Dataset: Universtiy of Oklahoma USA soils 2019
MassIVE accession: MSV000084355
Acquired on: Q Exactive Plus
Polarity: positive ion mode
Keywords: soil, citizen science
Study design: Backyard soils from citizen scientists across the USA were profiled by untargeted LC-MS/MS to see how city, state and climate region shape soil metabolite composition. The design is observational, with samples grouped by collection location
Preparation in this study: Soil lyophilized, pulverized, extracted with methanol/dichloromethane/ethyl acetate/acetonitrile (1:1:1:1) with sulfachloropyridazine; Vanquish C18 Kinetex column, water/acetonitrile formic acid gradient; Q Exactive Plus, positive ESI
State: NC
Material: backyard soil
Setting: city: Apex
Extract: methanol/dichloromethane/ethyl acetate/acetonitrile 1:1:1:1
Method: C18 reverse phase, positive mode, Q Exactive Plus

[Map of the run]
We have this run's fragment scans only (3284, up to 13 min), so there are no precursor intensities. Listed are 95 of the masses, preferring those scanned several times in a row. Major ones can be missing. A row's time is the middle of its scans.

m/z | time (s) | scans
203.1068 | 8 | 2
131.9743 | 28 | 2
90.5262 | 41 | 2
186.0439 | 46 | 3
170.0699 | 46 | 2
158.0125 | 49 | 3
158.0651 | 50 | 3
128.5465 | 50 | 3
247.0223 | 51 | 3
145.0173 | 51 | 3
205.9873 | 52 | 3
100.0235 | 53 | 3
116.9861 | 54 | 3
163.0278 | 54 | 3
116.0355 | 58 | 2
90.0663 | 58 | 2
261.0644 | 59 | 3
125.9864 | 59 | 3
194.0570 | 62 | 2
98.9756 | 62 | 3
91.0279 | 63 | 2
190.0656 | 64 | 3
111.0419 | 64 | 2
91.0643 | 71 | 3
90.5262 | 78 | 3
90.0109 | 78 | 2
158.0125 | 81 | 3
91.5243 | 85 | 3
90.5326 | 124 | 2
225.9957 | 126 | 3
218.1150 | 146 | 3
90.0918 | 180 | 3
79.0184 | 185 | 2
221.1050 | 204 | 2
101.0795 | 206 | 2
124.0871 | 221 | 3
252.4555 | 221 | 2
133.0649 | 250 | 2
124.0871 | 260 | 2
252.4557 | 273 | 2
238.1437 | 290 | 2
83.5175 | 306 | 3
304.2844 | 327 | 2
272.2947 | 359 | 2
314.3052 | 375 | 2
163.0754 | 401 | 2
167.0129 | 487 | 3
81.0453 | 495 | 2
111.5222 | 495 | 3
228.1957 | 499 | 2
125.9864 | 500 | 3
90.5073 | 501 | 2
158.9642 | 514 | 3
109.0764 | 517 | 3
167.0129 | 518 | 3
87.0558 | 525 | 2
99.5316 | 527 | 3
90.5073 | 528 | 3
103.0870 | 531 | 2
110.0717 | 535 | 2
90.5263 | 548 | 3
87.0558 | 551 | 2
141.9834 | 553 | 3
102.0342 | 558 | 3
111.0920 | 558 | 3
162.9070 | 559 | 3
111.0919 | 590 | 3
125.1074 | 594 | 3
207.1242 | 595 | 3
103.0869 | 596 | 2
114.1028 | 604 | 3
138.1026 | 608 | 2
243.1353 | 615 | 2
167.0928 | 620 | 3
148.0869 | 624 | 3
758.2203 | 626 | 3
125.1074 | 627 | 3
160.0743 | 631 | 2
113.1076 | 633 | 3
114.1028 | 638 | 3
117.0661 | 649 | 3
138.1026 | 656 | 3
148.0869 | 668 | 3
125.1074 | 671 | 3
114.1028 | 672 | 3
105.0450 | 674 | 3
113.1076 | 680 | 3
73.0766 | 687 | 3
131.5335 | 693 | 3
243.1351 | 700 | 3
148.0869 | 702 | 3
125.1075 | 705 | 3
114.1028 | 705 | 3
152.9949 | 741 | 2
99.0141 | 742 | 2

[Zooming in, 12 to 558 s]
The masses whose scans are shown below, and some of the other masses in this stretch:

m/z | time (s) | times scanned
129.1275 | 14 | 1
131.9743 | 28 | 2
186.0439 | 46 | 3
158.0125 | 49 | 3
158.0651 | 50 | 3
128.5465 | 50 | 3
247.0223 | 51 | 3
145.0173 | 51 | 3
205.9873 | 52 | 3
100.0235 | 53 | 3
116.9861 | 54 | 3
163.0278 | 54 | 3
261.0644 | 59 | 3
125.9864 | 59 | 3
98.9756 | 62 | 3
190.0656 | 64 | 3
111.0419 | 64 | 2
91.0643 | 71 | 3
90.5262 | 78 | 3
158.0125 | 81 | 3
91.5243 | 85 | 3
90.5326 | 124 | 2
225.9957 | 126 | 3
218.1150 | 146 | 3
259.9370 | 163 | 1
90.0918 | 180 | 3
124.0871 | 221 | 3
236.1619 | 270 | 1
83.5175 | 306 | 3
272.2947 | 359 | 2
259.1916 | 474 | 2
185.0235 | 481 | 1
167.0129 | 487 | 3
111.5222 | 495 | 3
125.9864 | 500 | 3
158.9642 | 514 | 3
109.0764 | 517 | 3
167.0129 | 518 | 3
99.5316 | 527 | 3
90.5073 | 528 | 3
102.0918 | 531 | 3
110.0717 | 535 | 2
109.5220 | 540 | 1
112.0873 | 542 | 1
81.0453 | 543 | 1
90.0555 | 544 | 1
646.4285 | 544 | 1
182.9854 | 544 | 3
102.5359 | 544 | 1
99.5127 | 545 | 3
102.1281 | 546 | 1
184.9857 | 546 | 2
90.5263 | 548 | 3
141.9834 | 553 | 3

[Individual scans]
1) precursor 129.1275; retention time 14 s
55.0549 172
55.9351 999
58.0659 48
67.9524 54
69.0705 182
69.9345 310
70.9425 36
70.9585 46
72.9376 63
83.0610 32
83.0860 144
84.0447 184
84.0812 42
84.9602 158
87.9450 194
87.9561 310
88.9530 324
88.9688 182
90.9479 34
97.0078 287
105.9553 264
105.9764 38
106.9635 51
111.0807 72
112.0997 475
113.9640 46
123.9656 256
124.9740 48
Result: Losses from the precursor: C2H6O to 83.0860. Likely formula C8H16O ([M+H]+, ion C8H17O+). Much of the strong signal is not assigned to this ion.

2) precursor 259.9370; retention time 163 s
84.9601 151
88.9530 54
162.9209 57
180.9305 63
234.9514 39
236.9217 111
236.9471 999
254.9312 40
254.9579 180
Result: Reads as inorganic or metal-containing ion. (p = 0.80)

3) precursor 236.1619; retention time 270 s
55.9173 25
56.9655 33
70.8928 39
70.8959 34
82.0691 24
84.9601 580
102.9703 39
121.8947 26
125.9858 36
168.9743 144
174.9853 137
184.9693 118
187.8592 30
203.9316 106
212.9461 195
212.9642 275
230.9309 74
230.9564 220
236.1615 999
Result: Reads as inorganic or metal-containing ion. (p = 0.80)

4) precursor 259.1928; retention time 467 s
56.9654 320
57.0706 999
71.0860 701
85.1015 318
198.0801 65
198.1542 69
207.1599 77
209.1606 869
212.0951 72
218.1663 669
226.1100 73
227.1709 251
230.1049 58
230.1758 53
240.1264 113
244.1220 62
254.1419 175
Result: Small ions: 85.1015 C6H13+, 71.0860 C5H11+, 57.0706 C4H9+.

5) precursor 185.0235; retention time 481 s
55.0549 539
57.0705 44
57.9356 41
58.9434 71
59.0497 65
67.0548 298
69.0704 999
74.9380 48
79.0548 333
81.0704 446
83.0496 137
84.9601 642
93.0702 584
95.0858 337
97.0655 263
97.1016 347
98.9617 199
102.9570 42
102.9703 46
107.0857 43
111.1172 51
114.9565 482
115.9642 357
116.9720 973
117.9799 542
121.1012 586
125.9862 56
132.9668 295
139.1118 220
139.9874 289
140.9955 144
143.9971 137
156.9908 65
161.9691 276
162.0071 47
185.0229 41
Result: Reads as inorganic or metal-containing ion. A better scan would help confirm this. (p = 0.78)

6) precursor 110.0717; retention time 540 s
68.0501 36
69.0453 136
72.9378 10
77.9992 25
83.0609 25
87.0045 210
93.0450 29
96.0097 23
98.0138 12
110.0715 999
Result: Losses from the precursor: NH3 to 93.0450, HCN to 83.0609. Ion formula probably C5H8N3+.

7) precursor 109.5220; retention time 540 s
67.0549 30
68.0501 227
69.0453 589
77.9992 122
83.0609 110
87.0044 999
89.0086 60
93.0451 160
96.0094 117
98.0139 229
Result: Not annotated.

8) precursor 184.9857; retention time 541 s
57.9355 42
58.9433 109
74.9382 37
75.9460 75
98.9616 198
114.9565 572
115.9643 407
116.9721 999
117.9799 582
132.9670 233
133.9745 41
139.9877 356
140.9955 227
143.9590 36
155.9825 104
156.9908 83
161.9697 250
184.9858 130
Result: Reads as inorganic or metal-containing ion. (p = 0.80)

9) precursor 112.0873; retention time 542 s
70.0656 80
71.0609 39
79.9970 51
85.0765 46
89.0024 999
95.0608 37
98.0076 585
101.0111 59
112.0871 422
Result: Likely formula C5H9N3 ([M+H]+, ion C5H10N3+). Much of the strong signal is not assigned to this ion.

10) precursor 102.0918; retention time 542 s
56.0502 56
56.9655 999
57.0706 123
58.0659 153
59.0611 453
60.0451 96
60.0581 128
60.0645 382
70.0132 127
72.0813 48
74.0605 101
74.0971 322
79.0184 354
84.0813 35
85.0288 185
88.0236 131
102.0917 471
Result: Losses from the precursor: CO to 74.0971, C2H4 to 74.0605, CH3NO to 57.0706. The ion is C5H12NO+.

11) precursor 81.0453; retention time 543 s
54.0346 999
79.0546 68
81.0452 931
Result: Losses from the precursor: HCN to 54.0346. Likely formula C4H4N2 ([M+H]+, ion C4H5N2+). (p = 0.89).
Structure candidates, most likely first:
  27% Pyrimidine, c1cncnc1 as [M+H]+
  7% Pyridazine, c1ccnnc1 as [M+H]+
  6% Pyrazine, c1cnccn1 as [M+H]+
  5% Succinonitrile, N#CCCC#N as [M+H]+
  4% 1H-imidazol-5-ylmethanol, OCc1cnc[nH]1 as [M+H-H2O]+
  51% none of these

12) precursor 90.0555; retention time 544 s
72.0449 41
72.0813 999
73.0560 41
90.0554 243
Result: The ion is C3H8NO2+. A better scan would help confirm this. Much of the strong signal is not assigned to this ion.

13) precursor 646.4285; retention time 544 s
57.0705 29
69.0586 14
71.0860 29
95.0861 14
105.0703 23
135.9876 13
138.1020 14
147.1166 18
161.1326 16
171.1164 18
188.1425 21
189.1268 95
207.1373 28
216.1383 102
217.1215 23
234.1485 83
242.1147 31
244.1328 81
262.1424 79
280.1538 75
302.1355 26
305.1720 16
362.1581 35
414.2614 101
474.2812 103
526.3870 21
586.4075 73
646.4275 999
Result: Losses from the precursor: C2H4O2 to 586.4075. Likely formula C35H61NO8 ([M+Na]+, ion C35H61NNaO8+). (p = 0.73)

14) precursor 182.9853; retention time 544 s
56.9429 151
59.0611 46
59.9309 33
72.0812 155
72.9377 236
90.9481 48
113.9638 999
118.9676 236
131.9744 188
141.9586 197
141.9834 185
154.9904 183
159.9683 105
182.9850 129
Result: Probably not a sample metabolite as such: iron adduct ion, FeC5H7N2O2+. (p = 0.93)

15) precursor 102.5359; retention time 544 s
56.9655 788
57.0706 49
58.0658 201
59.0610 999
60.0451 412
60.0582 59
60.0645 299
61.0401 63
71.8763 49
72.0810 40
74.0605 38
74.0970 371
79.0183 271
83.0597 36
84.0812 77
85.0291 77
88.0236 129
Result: Unknown.

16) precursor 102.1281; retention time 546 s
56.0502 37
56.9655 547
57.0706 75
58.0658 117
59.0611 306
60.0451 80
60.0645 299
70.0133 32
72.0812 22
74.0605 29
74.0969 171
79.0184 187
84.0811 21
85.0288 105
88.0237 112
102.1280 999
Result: Losses from the precursor: C2H4 to 74.0969, C2H7N to 57.0706. Ion formula probably C6H16N+.

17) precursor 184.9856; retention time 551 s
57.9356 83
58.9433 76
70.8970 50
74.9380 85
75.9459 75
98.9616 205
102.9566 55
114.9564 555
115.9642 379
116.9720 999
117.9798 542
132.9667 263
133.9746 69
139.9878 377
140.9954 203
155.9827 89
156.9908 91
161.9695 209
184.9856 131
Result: Reads as inorganic or metal-containing ion. (p = 0.80)

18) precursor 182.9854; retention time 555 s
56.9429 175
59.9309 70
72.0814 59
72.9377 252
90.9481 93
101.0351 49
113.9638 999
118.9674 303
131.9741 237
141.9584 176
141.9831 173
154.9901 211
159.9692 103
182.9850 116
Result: Reads as inorganic or metal-containing ion. (p = 0.80)

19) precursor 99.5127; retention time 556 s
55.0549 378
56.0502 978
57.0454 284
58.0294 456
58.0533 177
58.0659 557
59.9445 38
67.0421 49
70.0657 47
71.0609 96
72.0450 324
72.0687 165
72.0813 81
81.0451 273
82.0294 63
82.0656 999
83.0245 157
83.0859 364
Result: No annotation.

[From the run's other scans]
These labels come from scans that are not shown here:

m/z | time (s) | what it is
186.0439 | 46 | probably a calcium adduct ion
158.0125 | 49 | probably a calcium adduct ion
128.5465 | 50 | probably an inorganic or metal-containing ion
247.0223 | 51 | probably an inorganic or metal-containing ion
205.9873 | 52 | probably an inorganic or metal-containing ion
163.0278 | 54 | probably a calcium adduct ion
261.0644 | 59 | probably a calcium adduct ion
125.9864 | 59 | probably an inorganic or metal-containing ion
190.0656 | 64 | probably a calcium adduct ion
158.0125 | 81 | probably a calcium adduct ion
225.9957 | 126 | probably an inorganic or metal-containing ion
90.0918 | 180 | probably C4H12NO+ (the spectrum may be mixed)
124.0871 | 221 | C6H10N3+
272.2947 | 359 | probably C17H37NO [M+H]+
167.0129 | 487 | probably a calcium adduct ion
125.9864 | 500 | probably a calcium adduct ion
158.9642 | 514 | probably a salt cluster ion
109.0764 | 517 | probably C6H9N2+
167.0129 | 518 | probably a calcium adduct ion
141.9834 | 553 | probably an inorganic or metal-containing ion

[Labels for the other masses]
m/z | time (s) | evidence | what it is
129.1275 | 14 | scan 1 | probably C8H16O [M+H]+ (the spectrum may be mixed)
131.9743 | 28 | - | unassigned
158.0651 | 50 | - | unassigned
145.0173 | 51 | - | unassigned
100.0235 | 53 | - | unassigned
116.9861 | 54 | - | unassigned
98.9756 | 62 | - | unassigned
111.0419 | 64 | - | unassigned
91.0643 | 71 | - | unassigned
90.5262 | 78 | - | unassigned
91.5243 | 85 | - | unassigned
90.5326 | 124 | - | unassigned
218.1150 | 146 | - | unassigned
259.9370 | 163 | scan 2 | probably an inorganic or metal-containing ion
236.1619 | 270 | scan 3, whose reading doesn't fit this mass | unassigned
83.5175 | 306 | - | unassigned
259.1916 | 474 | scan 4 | unassigned
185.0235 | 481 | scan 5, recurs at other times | probably an inorganic or metal-containing ion (perhaps background, or a peak's tail)
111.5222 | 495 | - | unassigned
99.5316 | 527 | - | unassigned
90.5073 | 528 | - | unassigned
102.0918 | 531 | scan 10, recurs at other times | probably C5H12NO+ (perhaps background, or a peak's tail)
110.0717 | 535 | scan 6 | tentatively C5H8N3+
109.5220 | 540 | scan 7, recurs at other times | unassigned (perhaps background, or a peak's tail)
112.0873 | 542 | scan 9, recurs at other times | probably C5H9N3 [M+H]+ (the spectrum may be mixed) (perhaps background, or a peak's tail)
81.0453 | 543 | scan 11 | probably C4H4N2 [M+H]+
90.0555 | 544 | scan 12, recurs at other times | probably C3H8NO2+ (the spectrum may be mixed) (perhaps background, or a peak's tail)
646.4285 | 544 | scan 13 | probably C35H61NO8 [M+Na]+
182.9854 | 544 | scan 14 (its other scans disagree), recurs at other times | probably an iron adduct ion (perhaps background, or a peak's tail)
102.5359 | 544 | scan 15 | unassigned
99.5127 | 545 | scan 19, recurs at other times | unassigned (perhaps background, or a peak's tail)
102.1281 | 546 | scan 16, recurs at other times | tentatively C6H16N+ (perhaps background, or a peak's tail)
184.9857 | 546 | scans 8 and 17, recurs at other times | probably an inorganic or metal-containing ion (perhaps background, or a peak's tail)
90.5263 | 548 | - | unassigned